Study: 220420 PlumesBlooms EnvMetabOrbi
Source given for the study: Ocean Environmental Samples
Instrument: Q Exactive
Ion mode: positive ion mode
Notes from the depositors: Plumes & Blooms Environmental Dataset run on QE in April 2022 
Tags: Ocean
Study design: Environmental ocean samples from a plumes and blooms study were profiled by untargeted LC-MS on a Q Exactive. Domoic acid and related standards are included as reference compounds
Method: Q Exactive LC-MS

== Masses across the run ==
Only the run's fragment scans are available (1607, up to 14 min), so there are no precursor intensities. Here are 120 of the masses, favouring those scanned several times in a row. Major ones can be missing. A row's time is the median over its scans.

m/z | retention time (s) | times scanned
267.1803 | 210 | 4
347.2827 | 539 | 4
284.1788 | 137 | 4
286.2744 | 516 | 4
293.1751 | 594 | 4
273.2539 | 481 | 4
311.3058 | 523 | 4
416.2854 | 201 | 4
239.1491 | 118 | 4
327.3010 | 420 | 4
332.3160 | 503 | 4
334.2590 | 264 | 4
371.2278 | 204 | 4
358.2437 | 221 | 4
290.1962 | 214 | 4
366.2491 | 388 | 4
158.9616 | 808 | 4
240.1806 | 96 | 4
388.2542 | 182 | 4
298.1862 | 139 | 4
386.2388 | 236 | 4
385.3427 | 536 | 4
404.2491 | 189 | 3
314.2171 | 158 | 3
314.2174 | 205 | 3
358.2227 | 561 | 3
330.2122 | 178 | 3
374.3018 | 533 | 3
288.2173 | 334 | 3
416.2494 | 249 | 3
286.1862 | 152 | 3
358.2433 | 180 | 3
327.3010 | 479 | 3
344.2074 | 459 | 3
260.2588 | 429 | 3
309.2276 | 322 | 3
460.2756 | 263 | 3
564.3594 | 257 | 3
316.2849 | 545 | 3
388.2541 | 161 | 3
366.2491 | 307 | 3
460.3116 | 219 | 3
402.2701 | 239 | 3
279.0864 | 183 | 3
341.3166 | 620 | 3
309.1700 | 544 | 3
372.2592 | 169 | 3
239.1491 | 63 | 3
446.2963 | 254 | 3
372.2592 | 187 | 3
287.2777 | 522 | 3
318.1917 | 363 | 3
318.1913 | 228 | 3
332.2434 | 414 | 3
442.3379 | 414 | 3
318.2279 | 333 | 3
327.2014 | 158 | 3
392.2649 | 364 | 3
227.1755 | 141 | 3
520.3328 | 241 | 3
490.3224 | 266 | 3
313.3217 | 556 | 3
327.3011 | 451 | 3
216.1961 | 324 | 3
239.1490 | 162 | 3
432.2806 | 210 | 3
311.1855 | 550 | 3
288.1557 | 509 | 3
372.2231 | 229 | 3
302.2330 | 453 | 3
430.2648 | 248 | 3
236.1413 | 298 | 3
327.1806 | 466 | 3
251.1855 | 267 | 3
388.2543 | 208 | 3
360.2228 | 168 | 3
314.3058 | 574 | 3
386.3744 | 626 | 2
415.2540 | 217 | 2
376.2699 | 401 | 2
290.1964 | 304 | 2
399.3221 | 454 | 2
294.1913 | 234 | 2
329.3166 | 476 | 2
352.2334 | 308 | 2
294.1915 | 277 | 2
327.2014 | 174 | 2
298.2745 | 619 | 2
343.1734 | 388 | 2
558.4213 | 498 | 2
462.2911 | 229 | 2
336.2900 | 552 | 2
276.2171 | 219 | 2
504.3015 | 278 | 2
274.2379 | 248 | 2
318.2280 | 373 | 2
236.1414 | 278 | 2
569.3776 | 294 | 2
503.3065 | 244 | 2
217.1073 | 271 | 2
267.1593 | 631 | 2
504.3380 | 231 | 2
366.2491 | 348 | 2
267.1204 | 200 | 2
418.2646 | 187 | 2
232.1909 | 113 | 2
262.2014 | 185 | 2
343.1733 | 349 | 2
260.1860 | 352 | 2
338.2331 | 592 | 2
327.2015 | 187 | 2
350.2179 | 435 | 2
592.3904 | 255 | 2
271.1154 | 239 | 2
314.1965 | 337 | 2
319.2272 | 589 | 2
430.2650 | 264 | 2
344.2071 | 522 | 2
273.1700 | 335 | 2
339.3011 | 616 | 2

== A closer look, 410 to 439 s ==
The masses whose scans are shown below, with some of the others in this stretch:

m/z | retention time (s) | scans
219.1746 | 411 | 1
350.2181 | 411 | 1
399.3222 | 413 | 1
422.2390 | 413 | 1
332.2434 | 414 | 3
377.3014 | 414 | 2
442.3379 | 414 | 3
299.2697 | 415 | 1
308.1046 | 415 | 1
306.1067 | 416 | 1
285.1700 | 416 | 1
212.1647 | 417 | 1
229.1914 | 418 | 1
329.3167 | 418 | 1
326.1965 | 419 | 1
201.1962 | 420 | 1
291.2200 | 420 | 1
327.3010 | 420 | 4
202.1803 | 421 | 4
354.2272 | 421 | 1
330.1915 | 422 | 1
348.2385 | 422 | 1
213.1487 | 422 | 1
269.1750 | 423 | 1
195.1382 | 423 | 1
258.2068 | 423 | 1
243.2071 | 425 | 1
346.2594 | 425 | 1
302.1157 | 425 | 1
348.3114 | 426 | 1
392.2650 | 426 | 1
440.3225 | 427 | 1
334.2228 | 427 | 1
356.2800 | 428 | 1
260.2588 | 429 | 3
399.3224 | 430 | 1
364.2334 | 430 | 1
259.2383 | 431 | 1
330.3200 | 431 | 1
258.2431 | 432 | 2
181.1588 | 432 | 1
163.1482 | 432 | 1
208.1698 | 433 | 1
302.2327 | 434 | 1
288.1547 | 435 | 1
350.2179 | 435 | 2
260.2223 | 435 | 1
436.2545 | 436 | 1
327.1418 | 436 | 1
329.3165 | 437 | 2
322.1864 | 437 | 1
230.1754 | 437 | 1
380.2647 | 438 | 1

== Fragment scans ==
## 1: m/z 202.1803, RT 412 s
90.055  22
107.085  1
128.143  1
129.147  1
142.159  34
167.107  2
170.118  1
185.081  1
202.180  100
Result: Ion C11H24NO2+, likely [M+H]+ of C11H23NO2; structure open. Class: Carboxylic acids and derivatives.
Chance of each structure for C11H23NO2 [M+H]+:
CCCCCC(CC)NC(C)C(=O)O 0.12
3-(octylamino)propanoic acid, CCCCCCCCNCCC(=O)O 0.05
something else 0.83

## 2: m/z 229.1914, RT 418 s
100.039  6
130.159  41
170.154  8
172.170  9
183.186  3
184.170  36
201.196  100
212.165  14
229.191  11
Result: Ion C12H25N2O2+, likely [M+H]+ of C12H24N2O2; structure open.

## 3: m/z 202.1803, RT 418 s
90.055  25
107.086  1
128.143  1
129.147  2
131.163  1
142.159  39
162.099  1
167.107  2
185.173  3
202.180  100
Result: Ion C11H24NO2+, likely [M+H]+ of C11H23NO2; structure open. Class: Carboxylic acids and derivatives.

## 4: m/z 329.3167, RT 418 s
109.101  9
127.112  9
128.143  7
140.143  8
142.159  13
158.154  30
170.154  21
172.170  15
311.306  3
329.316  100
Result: The ion is C19H41N2O2+.

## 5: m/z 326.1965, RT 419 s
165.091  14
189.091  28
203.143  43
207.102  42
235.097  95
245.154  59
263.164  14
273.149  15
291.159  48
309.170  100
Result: Ion C17H28NO5+, likely [M+NH4]+ of C17H24O5; structure open.

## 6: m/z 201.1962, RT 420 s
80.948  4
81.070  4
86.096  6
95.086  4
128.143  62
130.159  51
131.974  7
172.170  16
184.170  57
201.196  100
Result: The ion is C11H25N2O+. Class: Carboxylic acids and derivatives.

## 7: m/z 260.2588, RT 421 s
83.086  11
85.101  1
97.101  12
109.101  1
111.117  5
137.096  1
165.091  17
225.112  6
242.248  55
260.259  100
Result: The ion is C15H34NO2+.

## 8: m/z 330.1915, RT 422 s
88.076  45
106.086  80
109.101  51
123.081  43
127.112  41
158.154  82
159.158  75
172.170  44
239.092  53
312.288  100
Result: Mass differences fit C8H13NO5 to 127.112. Tentative composition C16H28NO6+.
Chance of each structure for C16H27NO6 [M+H]+:
Gabapentin enacarbil, CC(OC(=O)NCC1(CC(=O)O)CCCCC1)OC(=O)C(C)C 0.24
something else 0.76

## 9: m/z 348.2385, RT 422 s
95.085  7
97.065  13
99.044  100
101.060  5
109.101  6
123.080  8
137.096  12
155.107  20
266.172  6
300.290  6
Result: Ion C17H34NO6+, likely [M+NH4]+ of C17H30O6; structure open.

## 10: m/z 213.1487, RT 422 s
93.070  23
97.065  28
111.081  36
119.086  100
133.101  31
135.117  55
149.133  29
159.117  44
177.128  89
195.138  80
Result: Mass differences fit H2O to 195.138, 2 H2O to 177.128, 3 H2O to 159.117, CH2O2 + H2O to 149.133. Ion C12H21O3+, likely [M+H]+ of C12H20O3; structure open.

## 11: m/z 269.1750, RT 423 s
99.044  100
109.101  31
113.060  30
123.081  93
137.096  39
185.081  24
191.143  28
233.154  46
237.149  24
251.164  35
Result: The ion is C15H25O4+.

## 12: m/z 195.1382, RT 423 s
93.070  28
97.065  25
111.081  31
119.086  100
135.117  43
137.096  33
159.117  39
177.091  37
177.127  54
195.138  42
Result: Elutes with scan 10, and together they fit one molecule, C12H20O3, as [M+H]+ there and [M+H-H2O]+ here. So this ion is probably C12H19O2+.

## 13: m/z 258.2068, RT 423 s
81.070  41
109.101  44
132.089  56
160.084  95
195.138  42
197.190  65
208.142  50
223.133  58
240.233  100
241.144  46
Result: Tentative composition C14H28NO3+.

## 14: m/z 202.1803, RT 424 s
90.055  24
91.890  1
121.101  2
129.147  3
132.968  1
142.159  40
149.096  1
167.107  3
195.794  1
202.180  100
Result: Ion C11H24NO2+, likely [M+H]+ of C11H23NO2; structure open. Class: Carboxylic acids and derivatives.
Chance of each structure for C11H23NO2 [M+H]+:
CCCCCC(CC)NC(C)C(=O)O 0.12
3-(octylamino)propanoic acid, CCCCCCCCNCCC(=O)O 0.05
something else 0.83

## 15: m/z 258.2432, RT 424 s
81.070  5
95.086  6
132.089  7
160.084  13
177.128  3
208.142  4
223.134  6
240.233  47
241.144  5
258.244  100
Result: The ion is C15H32NO2+.
Chance of each structure for C15H31NO2 [M+H]+:
tradecamide, CN(C)C(=O)CCCCCCCCCCCCO 0.17
something else 0.83

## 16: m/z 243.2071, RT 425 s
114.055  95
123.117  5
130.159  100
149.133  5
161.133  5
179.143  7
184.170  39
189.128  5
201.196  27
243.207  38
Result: Ion C13H27N2O2+, likely [M+H]+ of C13H26N2O2; structure open. Class: Carboxylic acids and derivatives.
Chance of each structure for C13H26N2O2 [M+H]+:
CCCCCCCCNC(=O)CCNC(C)=O (in silico) 0.10
something else 0.90

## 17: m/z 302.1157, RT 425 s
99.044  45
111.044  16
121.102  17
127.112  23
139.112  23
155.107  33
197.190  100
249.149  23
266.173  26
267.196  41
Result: Low-mass fragments fit 155.107 C9H15O2+, 139.112 C9H15O+, 127.112 C8H15O+, 121.102 C9H13+, 99.044 C5H7O2+.

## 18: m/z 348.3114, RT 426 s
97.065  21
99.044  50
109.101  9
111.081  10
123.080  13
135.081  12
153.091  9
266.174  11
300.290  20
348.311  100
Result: Tentative composition C19H42NO4+. This ion alone may not settle the call.

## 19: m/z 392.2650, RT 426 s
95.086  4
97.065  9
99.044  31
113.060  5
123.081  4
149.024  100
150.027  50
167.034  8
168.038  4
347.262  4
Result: Low-mass fragments fit 113.060 C6H9O2+, 99.044 C5H7O2+, 97.065 C6H9O+.

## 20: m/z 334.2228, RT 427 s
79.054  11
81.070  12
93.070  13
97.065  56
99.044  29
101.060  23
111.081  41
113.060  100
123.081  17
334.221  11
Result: The ion is C16H32NO6+.

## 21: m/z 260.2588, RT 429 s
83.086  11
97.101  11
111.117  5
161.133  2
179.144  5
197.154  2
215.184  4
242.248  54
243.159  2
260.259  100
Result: The ion is C15H34NO2+.

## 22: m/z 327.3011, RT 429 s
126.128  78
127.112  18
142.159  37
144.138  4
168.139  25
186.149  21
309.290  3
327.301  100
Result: Ion C19H39N2O2+, likely [M+H]+ of C19H38N2O2; structure open.

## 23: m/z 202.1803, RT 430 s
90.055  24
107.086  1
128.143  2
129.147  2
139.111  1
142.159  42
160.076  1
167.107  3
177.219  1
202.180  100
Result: Ion C11H24NO2+, likely [M+H]+ of C11H23NO2; structure open. Class: Carboxylic acids and derivatives.

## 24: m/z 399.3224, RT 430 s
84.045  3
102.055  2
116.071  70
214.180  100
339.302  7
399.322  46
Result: Tentative composition C22H43N2O4+.

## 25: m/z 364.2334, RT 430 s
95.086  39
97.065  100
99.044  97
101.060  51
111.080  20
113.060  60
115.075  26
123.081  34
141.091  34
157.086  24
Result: Ion C17H34NO7+, likely [M+NH4]+ of C17H30O7; structure open.

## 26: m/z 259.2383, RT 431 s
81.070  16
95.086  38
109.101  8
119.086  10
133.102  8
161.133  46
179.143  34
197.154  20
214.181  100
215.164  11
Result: Mass differences fit C2H7N to 214.181. Low-mass fragments fit 109.101 C8H13+, 95.086 C7H11+, 81.070 C6H9+. Ranked ion formulas (unconfirmed): C14H31N2O2+ 0.10.

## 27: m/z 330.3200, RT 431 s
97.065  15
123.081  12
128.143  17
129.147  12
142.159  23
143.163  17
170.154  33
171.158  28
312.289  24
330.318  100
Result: Ion C19H41N2O2+, likely [M+H]+ of C19H40N2O2; structure open. The selected precursor is its M+1 isotope peak.

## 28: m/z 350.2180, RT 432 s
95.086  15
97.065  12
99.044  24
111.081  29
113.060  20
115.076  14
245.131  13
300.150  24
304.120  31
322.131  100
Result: Tentative composition C16H32NO7+. This spectrum alone may not be enough to confirm it.

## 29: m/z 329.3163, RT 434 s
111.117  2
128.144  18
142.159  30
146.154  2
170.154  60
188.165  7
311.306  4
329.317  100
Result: Ion C19H41N2O2+, likely [M+H]+ of C19H40N2O2; structure open.

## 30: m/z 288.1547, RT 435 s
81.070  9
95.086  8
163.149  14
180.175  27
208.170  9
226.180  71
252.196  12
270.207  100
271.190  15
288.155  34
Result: Low-mass fragments fit 95.086 C7H11+, 81.070 C6H9+.

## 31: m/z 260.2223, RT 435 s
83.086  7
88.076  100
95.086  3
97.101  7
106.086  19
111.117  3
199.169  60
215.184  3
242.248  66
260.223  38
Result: Ion C14H30NO3+, likely [M+H]+ of C14H29NO3; structure open. Class: Fatty Acyls.
Chance of each structure for C14H29NO3 [M+H]+:
N,N-bis(2-hydroxyethyl)decanamide, CCCCCCCCCC(=O)N(CCO)CCO 0.37
2-(2-hydroxyethylamino)ethyl decanoate, CCCCCCCCCC(=O)OCCNCCO 0.08
something else 0.55

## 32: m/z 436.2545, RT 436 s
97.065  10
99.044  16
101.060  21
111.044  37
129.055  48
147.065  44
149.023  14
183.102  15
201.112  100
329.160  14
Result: [M+NH4]+ of C20H34O9, probably (AA-BD)2 linear, O=C(O)CCCCC(=O)OCCCCOC(=O)CCCCC(=O)OCCCCO. Class: Hydroxy acids and derivatives.
Chance of each structure for C20H34O9 [M+NH4]+:
(AA-BD)2 linear, O=C(O)CCCCC(=O)OCCCCOC(=O)CCCCC(=O)OCCCCO 0.80
something else 0.20

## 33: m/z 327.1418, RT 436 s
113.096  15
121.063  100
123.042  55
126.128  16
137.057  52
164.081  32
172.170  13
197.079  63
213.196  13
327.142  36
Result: Ion C14H24NaO7+, likely [M+Na]+ of C14H24O7; structure open.

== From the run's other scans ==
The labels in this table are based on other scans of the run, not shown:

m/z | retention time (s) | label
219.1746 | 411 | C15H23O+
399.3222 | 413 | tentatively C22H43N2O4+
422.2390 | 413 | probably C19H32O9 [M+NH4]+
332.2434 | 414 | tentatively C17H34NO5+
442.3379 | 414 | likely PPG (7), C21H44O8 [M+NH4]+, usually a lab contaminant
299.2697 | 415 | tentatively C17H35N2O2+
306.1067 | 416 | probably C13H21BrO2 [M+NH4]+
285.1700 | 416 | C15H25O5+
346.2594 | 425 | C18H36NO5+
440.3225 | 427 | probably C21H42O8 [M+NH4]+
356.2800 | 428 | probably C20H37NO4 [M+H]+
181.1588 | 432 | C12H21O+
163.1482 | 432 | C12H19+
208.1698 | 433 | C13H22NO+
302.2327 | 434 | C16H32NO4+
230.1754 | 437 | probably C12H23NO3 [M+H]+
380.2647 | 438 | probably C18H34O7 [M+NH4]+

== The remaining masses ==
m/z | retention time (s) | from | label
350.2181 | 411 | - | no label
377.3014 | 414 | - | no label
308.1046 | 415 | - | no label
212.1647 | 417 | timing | probably [M+H-NH3]+ of the molecule that gives 229.1914 (C12H24N2O2)
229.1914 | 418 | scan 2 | probably C12H24N2O2 [M+H]+
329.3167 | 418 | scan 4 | C19H41N2O2+
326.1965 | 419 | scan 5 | probably C17H24O5 [M+NH4]+
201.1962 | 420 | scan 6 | C11H25N2O+
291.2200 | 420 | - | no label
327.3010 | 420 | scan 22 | probably C19H38N2O2 [M+H]+
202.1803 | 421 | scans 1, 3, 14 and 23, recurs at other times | probably C11H23NO2 [M+H]+ (perhaps background, or a peak's tail)
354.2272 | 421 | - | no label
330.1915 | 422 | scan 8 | tentatively C16H28NO6+
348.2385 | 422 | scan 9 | probably C17H30O6 [M+NH4]+
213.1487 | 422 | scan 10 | probably C12H20O3 [M+H]+
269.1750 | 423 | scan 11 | C15H25O4+
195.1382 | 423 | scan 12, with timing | probably [M+H-H2O]+ of the molecule that gives 213.1487 (C12H20O3)
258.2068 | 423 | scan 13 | tentatively C14H28NO3+
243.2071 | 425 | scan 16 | probably C13H26N2O2 [M+H]+
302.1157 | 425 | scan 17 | no label
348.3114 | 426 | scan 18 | tentatively C19H42NO4+
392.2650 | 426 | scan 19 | no label
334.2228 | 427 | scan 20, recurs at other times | C16H32NO6+ (perhaps background, or a peak's tail)
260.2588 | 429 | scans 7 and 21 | C15H34NO2+
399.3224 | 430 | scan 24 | tentatively C22H43N2O4+
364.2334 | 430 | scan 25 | probably C17H30O7 [M+NH4]+
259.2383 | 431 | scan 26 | no label
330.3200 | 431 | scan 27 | perhaps an isotope peak of C19H41N2O2+
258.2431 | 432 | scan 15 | C15H32NO2+
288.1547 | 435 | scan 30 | no label
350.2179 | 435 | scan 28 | tentatively C16H32NO7+
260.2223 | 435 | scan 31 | probably C14H29NO3 [M+H]+
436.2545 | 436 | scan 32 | likely (AA-BD)2 linear, C20H34O9 [M+NH4]+, usually a lab contaminant
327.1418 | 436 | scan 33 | probably C14H24O7 [M+Na]+
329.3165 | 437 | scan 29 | probably C19H40N2O2 [M+H]+
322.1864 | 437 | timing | probably [M+NH4]+ of the molecule that gives 327.1418 (C14H24O7)

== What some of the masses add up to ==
- At 418 s, 2 masses probably come from one molecule, C12H24N2O2: 229.1914 [M+H]+ and 212.1647 [M+H-NH3]+.
- At 422 s, 2 masses probably come from one molecule, C12H20O3: 213.1487 [M+H]+ and 195.1382 [M+H-H2O]+.
- At 436 s, 2 masses probably come from one molecule, C14H24O7: 327.1418 [M+Na]+ and 322.1864 [M+NH4]+.